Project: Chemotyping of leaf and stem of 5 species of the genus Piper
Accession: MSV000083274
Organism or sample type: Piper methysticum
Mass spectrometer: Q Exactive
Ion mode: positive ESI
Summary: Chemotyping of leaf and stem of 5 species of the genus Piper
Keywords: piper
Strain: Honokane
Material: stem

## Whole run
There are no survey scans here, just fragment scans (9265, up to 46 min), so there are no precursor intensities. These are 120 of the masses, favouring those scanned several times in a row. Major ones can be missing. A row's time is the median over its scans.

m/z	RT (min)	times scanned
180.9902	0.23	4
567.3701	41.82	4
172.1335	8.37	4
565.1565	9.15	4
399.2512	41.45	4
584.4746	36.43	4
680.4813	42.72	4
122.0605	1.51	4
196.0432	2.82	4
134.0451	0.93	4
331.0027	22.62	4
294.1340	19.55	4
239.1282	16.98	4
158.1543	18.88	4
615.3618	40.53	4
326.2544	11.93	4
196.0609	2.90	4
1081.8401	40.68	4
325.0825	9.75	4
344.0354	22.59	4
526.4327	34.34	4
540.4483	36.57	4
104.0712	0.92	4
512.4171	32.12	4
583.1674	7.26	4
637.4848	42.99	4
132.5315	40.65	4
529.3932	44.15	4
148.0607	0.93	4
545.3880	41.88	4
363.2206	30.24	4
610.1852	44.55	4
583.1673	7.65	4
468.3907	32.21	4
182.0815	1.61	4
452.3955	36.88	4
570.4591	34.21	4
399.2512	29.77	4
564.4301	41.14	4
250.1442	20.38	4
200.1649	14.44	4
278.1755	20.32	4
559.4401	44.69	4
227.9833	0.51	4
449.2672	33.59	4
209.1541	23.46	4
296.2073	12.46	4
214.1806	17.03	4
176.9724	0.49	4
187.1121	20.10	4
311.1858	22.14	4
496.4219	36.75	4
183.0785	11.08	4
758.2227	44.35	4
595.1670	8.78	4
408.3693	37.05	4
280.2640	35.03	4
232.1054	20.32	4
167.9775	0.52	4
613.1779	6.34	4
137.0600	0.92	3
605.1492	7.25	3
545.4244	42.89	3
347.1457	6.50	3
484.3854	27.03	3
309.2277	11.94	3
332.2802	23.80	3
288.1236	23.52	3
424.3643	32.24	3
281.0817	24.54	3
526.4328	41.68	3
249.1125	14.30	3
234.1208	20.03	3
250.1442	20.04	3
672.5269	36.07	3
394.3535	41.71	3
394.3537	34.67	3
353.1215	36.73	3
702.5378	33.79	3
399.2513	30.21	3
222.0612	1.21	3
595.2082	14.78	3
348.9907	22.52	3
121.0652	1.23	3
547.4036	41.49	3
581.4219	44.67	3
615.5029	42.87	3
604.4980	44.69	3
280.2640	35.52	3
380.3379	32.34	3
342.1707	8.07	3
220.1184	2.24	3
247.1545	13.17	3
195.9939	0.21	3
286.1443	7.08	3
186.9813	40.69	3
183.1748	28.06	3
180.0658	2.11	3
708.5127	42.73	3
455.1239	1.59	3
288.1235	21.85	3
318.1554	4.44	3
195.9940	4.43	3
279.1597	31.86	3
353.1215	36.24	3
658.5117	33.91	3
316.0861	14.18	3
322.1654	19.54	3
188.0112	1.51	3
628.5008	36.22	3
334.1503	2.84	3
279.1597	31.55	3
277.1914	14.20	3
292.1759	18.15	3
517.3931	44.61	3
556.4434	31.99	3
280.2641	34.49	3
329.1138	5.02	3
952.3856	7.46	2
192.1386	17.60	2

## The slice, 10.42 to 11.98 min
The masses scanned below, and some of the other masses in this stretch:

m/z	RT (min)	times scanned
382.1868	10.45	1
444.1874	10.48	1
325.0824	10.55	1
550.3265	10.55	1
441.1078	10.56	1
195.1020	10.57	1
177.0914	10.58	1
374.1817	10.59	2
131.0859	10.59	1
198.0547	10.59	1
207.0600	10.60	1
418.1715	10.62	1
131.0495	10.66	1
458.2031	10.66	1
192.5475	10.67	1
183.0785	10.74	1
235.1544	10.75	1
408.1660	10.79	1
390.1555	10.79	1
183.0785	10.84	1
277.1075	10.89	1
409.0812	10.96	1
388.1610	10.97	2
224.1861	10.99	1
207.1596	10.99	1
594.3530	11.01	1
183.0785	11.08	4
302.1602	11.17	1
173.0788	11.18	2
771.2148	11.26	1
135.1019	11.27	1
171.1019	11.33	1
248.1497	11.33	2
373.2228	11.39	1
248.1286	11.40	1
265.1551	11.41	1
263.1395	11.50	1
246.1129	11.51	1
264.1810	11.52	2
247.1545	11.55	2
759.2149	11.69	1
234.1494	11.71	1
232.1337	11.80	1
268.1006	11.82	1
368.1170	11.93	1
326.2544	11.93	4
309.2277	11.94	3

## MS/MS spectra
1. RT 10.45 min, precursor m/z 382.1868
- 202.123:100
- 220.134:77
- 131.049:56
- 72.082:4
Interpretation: C19H28NO7+; most likely C19H27NO7 as [M+H]+. No structure assigned. Class: Fatty Acyls.
Peaks: 131.049: C9H7O+; 202.123: C13H16NO+; 220.134: C13H18NO2+

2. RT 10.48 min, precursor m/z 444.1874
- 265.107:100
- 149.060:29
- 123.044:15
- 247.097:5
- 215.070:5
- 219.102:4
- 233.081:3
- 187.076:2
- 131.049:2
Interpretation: C20H30NO10+; most likely C20H26O10 as [M+NH4]+. No structure assigned.
Peaks: 123.044: C7H7O2+; 149.060: C9H9O2+; 215.070: C13H11O3+; 247.097: C14H15O4+; 265.107: C14H17O5+

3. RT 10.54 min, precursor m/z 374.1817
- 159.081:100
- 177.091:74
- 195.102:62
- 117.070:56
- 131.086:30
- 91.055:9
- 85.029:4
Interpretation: C17H28NO8+; most likely C17H24O8 as [M+NH4]+. No structure assigned. Class: Fatty Acyls.
Ranked candidates for C17H24O8 [M+NH4]+: Benzenepentanoic acid, beta-(hexopyranosyloxy)-, O=C(O)CC(CCc1ccccc1)OC1OC(CO)C(O)C(O)C1O (0.11); other (0.89)
Peaks: 91.055: C7H7+; 117.070: C9H9+; 131.086: C10H11+; 159.081: C11H11O+; 177.091: C11H13O2+; 195.102: C11H15O3+

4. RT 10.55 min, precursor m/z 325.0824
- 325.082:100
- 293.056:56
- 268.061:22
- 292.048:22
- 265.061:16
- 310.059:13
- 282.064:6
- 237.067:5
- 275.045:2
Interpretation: C17H13N2O5+; most likely C17H12N2O5 as [M+H]+. No structure assigned.
Peaks: 237.067: C14H9N2O2+ (C3H4O3 lost); 265.061: C15H9N2O3+ (C2H4O2 lost); 268.061: C15H10NO4+ (C2H3NO lost); 282.064: C15H10N2O4+•; 293.056: C16H9N2O4+ (CH4O lost); 310.059: C16H10N2O5+•; 325.082: precursor

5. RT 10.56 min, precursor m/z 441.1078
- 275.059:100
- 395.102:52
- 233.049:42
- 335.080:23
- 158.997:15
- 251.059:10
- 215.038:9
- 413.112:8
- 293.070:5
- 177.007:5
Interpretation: Likely metal adduct ion.

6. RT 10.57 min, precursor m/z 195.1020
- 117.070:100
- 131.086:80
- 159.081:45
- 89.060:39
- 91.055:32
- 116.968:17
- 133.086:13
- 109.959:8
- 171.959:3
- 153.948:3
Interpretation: Ion formula C11H15O3+; adduct and structure open.
Peaks: 91.055: C7H7+; 117.070: C9H9+ (C2H6O3 lost); 131.086: C10H11+ (CH2O2 + H2O lost); 159.081: C11H11O+ (2 H2O lost)

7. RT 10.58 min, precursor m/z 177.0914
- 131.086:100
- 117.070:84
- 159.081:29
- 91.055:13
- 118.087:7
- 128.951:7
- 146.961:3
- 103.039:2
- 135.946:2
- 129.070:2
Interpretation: Ion formula C11H13O2+; adduct and structure open.
Peaks: 91.055: C7H7+ (C4H6O2 lost); 117.070: C9H9+ (C2H4O2 lost); 131.086: C10H11+ (CH2O2 lost); 159.081: C11H11O+ (H2O lost)

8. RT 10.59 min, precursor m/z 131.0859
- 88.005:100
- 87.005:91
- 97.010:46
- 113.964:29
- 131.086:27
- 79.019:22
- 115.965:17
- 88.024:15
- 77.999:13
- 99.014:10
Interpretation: Ion formula C10H11+; adduct and structure open. Possibly formed in the source. Much of the strong signal is not assigned to this ion.

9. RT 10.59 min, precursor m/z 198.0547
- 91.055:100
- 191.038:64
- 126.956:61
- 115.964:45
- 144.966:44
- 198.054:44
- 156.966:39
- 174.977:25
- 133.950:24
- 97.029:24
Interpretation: Low-mass fragments fit 97.029 C5H5O2+, 91.055 C7H7+.

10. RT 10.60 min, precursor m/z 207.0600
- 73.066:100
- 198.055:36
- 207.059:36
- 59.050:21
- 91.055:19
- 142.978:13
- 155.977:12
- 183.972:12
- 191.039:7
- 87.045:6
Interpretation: Low-mass fragments fit 91.055 C7H7+.

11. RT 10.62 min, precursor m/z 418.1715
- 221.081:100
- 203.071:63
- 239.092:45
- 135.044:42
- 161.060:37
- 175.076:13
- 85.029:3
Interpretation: C18H28NO10+; most likely C18H24O10 as [M+NH4]+. No structure assigned. Class: Fatty Acyls.
Peaks: 135.044: C8H7O2+; 161.060: C10H9O2+; 175.076: C11H11O2+; 203.071: C12H11O3+; 221.081: C12H13O4+; 239.092: C12H15O5+

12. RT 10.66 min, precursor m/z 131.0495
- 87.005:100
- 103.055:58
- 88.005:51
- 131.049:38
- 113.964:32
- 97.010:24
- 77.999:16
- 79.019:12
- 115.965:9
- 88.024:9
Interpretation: Ion formula C9H7O+; adduct and structure open. Much of the strong signal is not assigned to this ion.

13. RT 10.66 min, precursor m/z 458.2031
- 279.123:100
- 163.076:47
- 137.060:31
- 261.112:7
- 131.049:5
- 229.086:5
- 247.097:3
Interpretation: C21H32NO10+; most likely C21H28O10 as [M+NH4]+. No structure assigned.
Peaks: 131.049: C9H7O+; 137.060: C8H9O2+; 163.076: C10H11O2+; 229.086: C14H13O3+; 261.112: C15H17O4+; 279.123: C15H19O5+

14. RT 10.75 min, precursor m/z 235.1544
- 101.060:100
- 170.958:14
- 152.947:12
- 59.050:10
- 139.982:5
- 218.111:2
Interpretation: Ion formula C11H23O5+; adduct and structure open.
Peaks: 59.050: C3H7O+; 101.060: C5H9O2+

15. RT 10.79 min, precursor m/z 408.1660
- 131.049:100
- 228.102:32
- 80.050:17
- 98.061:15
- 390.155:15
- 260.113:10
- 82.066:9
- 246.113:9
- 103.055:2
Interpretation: C20H26NO8+; most likely C20H25NO8 as [M+H]+. No structure assigned. Class: Cinnamic acids and derivatives.
Peaks: 80.050: C5H6N+; 82.066: C5H8N+; 98.061: C5H8NO+; 131.049: C9H7O+; 228.102: C14H14NO2+; 246.113: C14H16NO3+; 260.113: C11H18NO6+; 390.155: C20H24NO7+ (H2O lost)

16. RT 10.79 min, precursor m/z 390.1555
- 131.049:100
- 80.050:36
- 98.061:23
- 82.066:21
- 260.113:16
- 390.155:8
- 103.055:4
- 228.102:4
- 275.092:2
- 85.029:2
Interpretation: Appears at about the same time as scan 15, and together they fit one molecule, C20H25NO8, as [M+H]+ there and [M+H-H2O]+ here. The ion is then C20H24NO7+.
Peaks: 80.050: C5H6N+; 82.066: C5H8N+; 98.061: C5H8NO+; 103.055: C8H7+; 131.049: C9H7O+; 260.113: C11H18NO6+; 390.155: precursor

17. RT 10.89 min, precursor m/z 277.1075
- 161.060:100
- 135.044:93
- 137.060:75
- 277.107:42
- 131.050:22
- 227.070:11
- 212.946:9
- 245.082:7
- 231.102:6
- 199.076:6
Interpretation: Neutral formula C15H16O5 ([M+H]+); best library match 7,8-dihydromethysticin, SMILES COC1=CC(=O)OC(CCc2ccc3c(c2)OCO3)C1. Compound class: Phenylpropanoids and polyketides / Kavalactones.
Peaks: 131.050: C9H7O+; 135.044: C8H7O2+ methylenedioxybenzyl or methoxybenzoyl; 137.060: C8H9O2+ (*Cc1ccc2c(c1)OCO2); 161.060: C10H9O2+; 199.076: C13H11O2+ (C2H6O3 lost); 227.070: C14H11O3+; 231.102: C14H15O3+ (CH2O2 lost); 245.082: C14H13O4+ (CH4O lost); 277.107: precursor

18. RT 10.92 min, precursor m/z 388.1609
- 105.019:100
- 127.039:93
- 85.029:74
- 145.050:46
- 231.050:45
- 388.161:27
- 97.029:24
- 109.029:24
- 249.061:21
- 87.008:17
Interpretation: C17H26NO9+; most likely C17H22O9 as [M+NH4]+. No structure assigned. Class: Organooxygen compounds.
Ranked candidates for C17H22O9 [M+NH4]+: O=C(O)CC(=O)OCC1OC(OCCc2ccccc2)C(O)C(O)C1O (in silico) (0.15); other (0.85)
Peaks: 85.029: C4H5O2+; 87.008: C3H3O3+; 97.029: C5H5O2+; 105.019: C3H5O4+; 109.029: C6H5O2+; 127.039: C6H7O3+; 145.050: C6H9O4+; 231.050: C9H11O7+; 249.061: C9H13O8+; 388.161: precursor

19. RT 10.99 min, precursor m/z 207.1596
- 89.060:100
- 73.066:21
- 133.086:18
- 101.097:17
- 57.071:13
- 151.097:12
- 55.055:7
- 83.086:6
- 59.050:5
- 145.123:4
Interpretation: [M+H]+ of C10H22O4: Triethylene glycol monobutyl ether, CCCCOCCOCCOCCO.
Ranked candidates for C10H22O4 [M+H]+: Triethylene glycol monobutyl ether, CCCCOCCOCCOCCO (0.95); other (0.05)
Peaks: 55.055: C4H7+; 57.071: C4H9+ (*CCCC); 59.050: C3H7O+; 73.066: C4H9O+ (*OCCCC); 83.086: C6H11+; 89.060: C4H9O2+ (*CCOCCO); 101.097: C6H13O+ (*CCOCCCC); 133.086: C6H13O3+ (*CCOCCOCCO); 145.123: C8H17O2+ (*CCOCCOCCCC); 151.097: C6H15O4+ (*OCCOCCOCCO)

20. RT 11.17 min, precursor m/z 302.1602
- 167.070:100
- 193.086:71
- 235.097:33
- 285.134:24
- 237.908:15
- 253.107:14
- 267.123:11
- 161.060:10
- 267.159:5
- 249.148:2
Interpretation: C14H24NO6+; most likely C14H20O6 as [M+NH4]+. No structure assigned.
Ranked candidates for C14H20O6 [M+NH4]+: COC(=O)CC(O)CCc1cc(OC)c(O)c(OC)c1 (in silico) (0.19); other (0.81)
Peaks: 161.060: C10H9O2+; 167.070: C9H11O3+; 193.086: C11H13O3+; 235.097: C13H15O4+; 253.107: C13H17O5+; 267.123: C14H19O5+ (H2O + NH3 lost); 285.134: C14H21O6+ (NH3 lost)

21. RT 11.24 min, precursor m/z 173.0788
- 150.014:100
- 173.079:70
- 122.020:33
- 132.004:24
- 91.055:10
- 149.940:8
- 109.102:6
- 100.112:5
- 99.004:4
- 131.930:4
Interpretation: Ion formula C6H14NaO4+; adduct and structure open. This ion alone may not settle the call. Much of the strong signal is not assigned to this ion.

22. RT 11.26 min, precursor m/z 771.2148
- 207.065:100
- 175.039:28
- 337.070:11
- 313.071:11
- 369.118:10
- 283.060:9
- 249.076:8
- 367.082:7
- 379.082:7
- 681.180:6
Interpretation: Ion formula C37H39O18+; adduct and structure open. Class: Flavonoids.
Peaks: 175.039: C10H7O3+; 207.065: C11H11O4+; 249.076: C13H13O5+; 283.060: C16H11O5+; 313.071: C17H13O6+; 337.070: C19H13O6+; 367.082: C20H15O7+; 369.118: C17H21O9+; 379.082: C21H15O7+

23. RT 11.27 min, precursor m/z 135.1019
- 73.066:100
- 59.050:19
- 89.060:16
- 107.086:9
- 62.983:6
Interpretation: Tentatively 2-(2-Ethoxyethoxy)ethanol, CCOCCOCCO or a related isomer (C6H14O3, [M+H]+). Class: Organooxygen compounds.
Ranked candidates for C6H14O3 [M+H]+: 2-(2-Ethoxyethoxy)ethanol, CCOCCOCCO (0.47); other (0.53)
Peaks: 59.050: C3H7O+ (C3H8O2 lost); 73.066: C4H9O+ (C2H6O2 lost); 89.060: C4H9O2+ (C2H6O lost)

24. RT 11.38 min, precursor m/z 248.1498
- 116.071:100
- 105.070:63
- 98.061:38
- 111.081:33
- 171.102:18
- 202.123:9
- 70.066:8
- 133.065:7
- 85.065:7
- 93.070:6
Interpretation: Ion formula C11H22NO5+; adduct and structure open.
Peaks: 70.066: C4H8N+; 85.065: C5H9O+; 93.070: C7H9+; 98.061: C5H8NO+; 105.070: C8H9+; 111.081: C7H11O+; 116.071: C5H10NO2+; 133.065: C9H9O+; 171.102: C9H15O3+ (C2H7NO2 lost)

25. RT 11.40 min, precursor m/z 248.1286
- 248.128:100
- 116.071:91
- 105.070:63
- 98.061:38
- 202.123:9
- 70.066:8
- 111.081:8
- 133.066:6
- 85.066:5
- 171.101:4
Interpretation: Ion formula C14H18NO3+; adduct and structure open.
Peaks: 70.066: C4H8N+; 85.066: C5H9O+; 98.061: C5H8NO+; 105.070: C8H9+; 111.081: C7H11O+; 116.071: C5H10NO2+; 133.066: C9H9O+; 171.101: C9H15O3+ (C5H3N lost); 202.123: C13H16NO+ (CH2O2 lost); 248.128: precursor

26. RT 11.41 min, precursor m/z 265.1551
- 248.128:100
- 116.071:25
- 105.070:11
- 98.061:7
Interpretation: Ion formula C14H21N2O3+; adduct and structure open.
Ranked candidates for C14H17NO3 [M+NH4]+: 1-(3-phenylpropanoyl)pyrrolidine-3-carboxylic acid, O=C(O)C1CCN(C(=O)CCc2ccccc2)C1 (0.26); other (0.74)
Peaks: 98.061: C5H8NO+; 105.070: C8H9+; 116.071: C5H10NO2+; 248.128: C14H18NO3+ (NH3 lost)

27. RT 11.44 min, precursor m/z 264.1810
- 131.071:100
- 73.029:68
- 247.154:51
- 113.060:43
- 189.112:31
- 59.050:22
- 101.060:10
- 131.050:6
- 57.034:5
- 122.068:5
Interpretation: C12H26NO5+; most likely C12H22O5 as [M+NH4]+. No structure assigned.
Ranked candidates for C12H22O5 [M+NH4]+: O=C1CCOCCCOCCCOCCCO1 (in silico) (0.15); other (0.85)
Peaks: 57.034: C3H5O+; 59.050: C3H7O+; 73.029: C3H5O2+; 101.060: C5H9O2+; 113.060: C6H9O2+; 131.050: C9H7O+; 131.071: C6H11O3+; 189.112: C9H17O4+ (C3H9NO lost); 247.154: C12H23O5+ (NH3 lost)

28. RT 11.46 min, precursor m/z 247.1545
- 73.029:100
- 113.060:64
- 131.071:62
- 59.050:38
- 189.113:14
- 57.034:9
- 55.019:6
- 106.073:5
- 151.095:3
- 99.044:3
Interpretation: Comes out with scan 27, and the two masses fit one molecule, C12H22O5, as [M+NH4]+ there and [M+H]+ here. So this ion is probably C12H23O5+.
Peaks: 55.019: C3H3O+; 57.034: C3H5O+; 59.050: C3H7O+; 73.029: C3H5O2+; 113.060: C6H9O2+; 131.071: C6H11O3+; 189.113: C9H17O4+ (C3H6O lost)

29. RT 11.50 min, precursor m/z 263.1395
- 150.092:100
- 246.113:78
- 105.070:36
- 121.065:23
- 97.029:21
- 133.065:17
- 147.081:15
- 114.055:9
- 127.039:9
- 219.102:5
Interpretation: Ion formula C14H19N2O3+; adduct and structure open.
Peaks: 97.029: C5H5O2+; 105.070: C8H9+; 114.055: C5H8NO2+; 121.065: C8H9O+; 127.039: C6H7O3+; 133.065: C9H9O+; 147.081: C10H11O+; 150.092: C9H12NO+; 219.102: C13H15O3+ (CH4N2 lost); 246.113: C14H16NO3+ (NH3 lost)

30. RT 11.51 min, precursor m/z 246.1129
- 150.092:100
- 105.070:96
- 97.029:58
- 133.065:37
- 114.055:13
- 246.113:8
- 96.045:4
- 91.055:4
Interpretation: Ion formula C14H16NO3+; adduct and structure open.
Peaks: 96.045: C5H6NO+; 97.029: C5H5O2+; 105.070: C8H9+; 114.055: C5H8NO2+; 133.065: C9H9O+; 150.092: C9H12NO+ (C5H4O2 lost); 246.113: precursor

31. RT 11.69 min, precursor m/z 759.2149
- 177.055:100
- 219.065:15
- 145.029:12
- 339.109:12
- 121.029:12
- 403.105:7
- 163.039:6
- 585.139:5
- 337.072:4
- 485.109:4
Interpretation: C36H39O18+; most likely C36H38O18 as [M+H]+. No structure assigned.
Peaks: 121.029: C7H5O2+; 145.029: C9H5O2+; 163.039: C9H7O3+; 177.055: C10H9O3+; 219.065: C12H11O4+; 339.109: C16H19O8+

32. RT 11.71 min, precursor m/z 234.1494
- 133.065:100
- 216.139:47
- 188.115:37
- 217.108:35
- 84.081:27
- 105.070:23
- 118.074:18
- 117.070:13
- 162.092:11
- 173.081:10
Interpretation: Ion formula C14H20NO2+; adduct and structure open.
Peaks: 84.081: C5H10N+; 105.070: C8H9+; 117.070: C9H9+; 133.065: C9H9O+; 162.092: C10H12NO+ (C4H8O lost); 216.139: C14H18NO+ (H2O lost)

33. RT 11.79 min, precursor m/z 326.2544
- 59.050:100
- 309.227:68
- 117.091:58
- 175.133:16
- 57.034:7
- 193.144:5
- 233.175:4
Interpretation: Likely PPG (5), CC(O)COC(C)COC(C)COC(C)COC(C)CO (C15H32O6, [M+NH4]+). Class: Organooxygen compounds.
Ranked candidates for C15H32O6 [M+NH4]+: PPG (5), CC(O)COC(C)COC(C)COC(C)COC(C)CO (0.70); OCCCOCCCOCCCOCCCOCCCO (0.09); CC(O)COCC(C)OC(C)COCC(C)OC(C)CO (0.03); other (0.18)
Peaks: 57.034: C3H5O+; 59.050: C3H7O+; 117.091: C6H13O2+; 175.133: C9H19O3+; 193.144: C9H21O4+; 233.175: C12H25O4+; 309.227: C15H33O6+ (NH3 lost)

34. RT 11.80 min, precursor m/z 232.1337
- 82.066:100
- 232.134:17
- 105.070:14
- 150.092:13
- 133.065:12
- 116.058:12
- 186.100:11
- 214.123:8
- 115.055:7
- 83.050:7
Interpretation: C14H18NO2+; most likely C14H17NO2 as [M+H]+. No structure assigned.
Peaks: 82.066: C5H8N+; 83.050: C5H7O+; 105.070: C8H9+; 115.055: C9H7+; 133.065: C9H9O+ (C5H9NO lost); 150.092: C9H12NO+ (C5H6O lost); 214.123: C14H16NO+ (H2O lost); 232.134: precursor

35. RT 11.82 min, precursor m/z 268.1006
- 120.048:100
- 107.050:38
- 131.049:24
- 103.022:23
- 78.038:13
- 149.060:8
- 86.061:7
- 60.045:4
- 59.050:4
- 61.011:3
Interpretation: Tentative composition C13H18NO3S+.
Peaks: 60.045: C2H6NO+; 78.038: C2H8NS+; 86.061: C4H8NO+; 103.022: C4H7OS+; 107.050: C7H7O+; 120.048: C4H10NOS+; 131.049: C9H7O+; 149.060: C9H9O2+

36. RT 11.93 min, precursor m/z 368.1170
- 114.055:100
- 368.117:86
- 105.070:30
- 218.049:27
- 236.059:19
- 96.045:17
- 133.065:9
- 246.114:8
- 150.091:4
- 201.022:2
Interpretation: Tentative composition C17H22NO6S+. This ion alone may not settle the call.
Peaks: 96.045: C5H6NO+; 105.070: C8H9+; 114.055: C5H8NO2+; 133.065: C9H9O+; 218.049: C8H12NO4S+; 236.059: C8H14NO5S+; 368.117: precursor

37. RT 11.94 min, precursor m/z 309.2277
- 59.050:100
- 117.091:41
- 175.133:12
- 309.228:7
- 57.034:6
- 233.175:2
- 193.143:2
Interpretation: Comes out with scan 33, and the two masses fit one molecule, C15H32O6, as [M+NH4]+ there and [M+H]+ here. That would make the ion C15H33O6+.
Ranked candidates for C15H32O6 [M+H]+: PPG (5), CC(O)COC(C)COC(C)COC(C)COC(C)CO (0.28); CC(O)COCC(C)OC(C)COCC(C)OC(C)CO (0.08); CC(O)COC(C)COCC(C)OCC(C)OCC(C)O (0.04); OCCCOCCCOCCCOCCCOCCCO (0.03); other (0.57)
Peaks: 57.034: C3H5O+; 59.050: C3H7O+; 117.091: C6H13O2+; 175.133: C9H19O3+; 309.228: precursor

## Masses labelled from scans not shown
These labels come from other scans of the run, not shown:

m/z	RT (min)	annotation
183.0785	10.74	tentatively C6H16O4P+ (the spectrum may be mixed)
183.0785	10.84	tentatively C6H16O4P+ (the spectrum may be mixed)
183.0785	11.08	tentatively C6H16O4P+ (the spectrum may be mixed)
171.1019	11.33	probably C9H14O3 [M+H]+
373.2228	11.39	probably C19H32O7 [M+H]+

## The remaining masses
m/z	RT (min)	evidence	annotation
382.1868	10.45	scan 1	probably C19H27NO7 [M+H]+
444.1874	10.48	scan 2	probably C20H26O10 [M+NH4]+
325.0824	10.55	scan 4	probably C17H12N2O5 [M+H]+
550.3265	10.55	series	likely an ethoxylated polymer, one of a series with steps of C2H4O
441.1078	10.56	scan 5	probably a metal adduct ion
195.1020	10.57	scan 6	C11H15O3+
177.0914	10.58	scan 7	C11H13O2+
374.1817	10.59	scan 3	probably C17H24O8 [M+NH4]+
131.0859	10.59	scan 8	probably C10H11+ (the spectrum may be mixed)
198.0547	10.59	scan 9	unknown
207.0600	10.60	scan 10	unknown
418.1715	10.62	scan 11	probably C18H24O10 [M+NH4]+
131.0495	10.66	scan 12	probably C9H7O+ (the spectrum may be mixed)
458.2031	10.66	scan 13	probably C21H28O10 [M+NH4]+
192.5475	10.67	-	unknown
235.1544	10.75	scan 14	C11H23O5+
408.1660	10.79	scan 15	probably C20H25NO8 [M+H]+
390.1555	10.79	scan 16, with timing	probably [M+H-H2O]+ of the molecule that gives 408.1660 (C20H25NO8)
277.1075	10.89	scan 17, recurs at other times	putatively 7,8-dihydromethysticin, C15H16O5 [M+H]+ (perhaps background, or a peak's tail)
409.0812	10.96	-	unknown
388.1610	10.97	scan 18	probably C17H22O9 [M+NH4]+
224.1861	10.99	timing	probably [M+NH4]+ of the molecule that gives 207.1596 (Triethylene glycol monobutyl ether), usually a lab contaminant
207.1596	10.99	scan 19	Triethylene glycol monobutyl ether, C10H22O4 [M+H]+, usually a lab contaminant
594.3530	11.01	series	likely an ethoxylated polymer, one of a series with steps of C2H4O
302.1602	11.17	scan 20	probably C14H20O6 [M+NH4]+
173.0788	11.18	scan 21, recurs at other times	probably C6H14NaO4+ (the spectrum may be mixed) (perhaps background, or a peak's tail)
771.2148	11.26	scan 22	C37H39O18+
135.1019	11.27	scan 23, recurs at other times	tentatively 2-(2-Ethoxyethoxy)ethanol or an isomer, C6H14O3 [M+H]+, usually a lab contaminant (perhaps background, or a peak's tail)
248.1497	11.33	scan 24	C11H22NO5+
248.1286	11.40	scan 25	C14H18NO3+
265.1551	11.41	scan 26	C14H21N2O3+
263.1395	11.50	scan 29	C14H19N2O3+
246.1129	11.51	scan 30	C14H16NO3+
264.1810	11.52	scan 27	probably C12H22O5 [M+NH4]+
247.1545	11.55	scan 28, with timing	probably [M+H]+ of the molecule that gives 264.1810 (C12H22O5)
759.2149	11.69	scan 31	probably C36H38O18 [M+H]+
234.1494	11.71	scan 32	C14H20NO2+
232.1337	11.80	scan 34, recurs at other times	probably C14H17NO2 [M+H]+ (perhaps background, or a peak's tail)
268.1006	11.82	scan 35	tentatively C13H18NO3S+
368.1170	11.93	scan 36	tentatively C17H22NO6S+
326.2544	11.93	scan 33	likely PPG (5), C15H32O6 [M+NH4]+, usually a lab contaminant
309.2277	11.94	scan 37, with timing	probably [M+H]+ of the molecule that gives 326.2544 (likely PPG (5)), usually a lab contaminant

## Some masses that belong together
- At 10.79 min, 2 masses probably come from one molecule, C20H25NO8: 408.1660 [M+H]+ and 390.1555 [M+H-H2O]+.
- At 10.99 min, 2 masses probably come from one molecule, Triethylene glycol monobutyl ether (C10H22O4), usually a lab contaminant: 207.1596 [M+H]+ and 224.1861 [M+NH4]+.
- At 11.52 min, 2 masses probably come from one molecule, C12H22O5: 264.1810 [M+NH4]+ and 247.1545 [M+H]+.
- At 11.93 min, 2 masses probably come from one molecule, likely PPG (5) (C15H32O6), usually a lab contaminant: 326.2544 [M+NH4]+ and 309.2277 [M+H]+.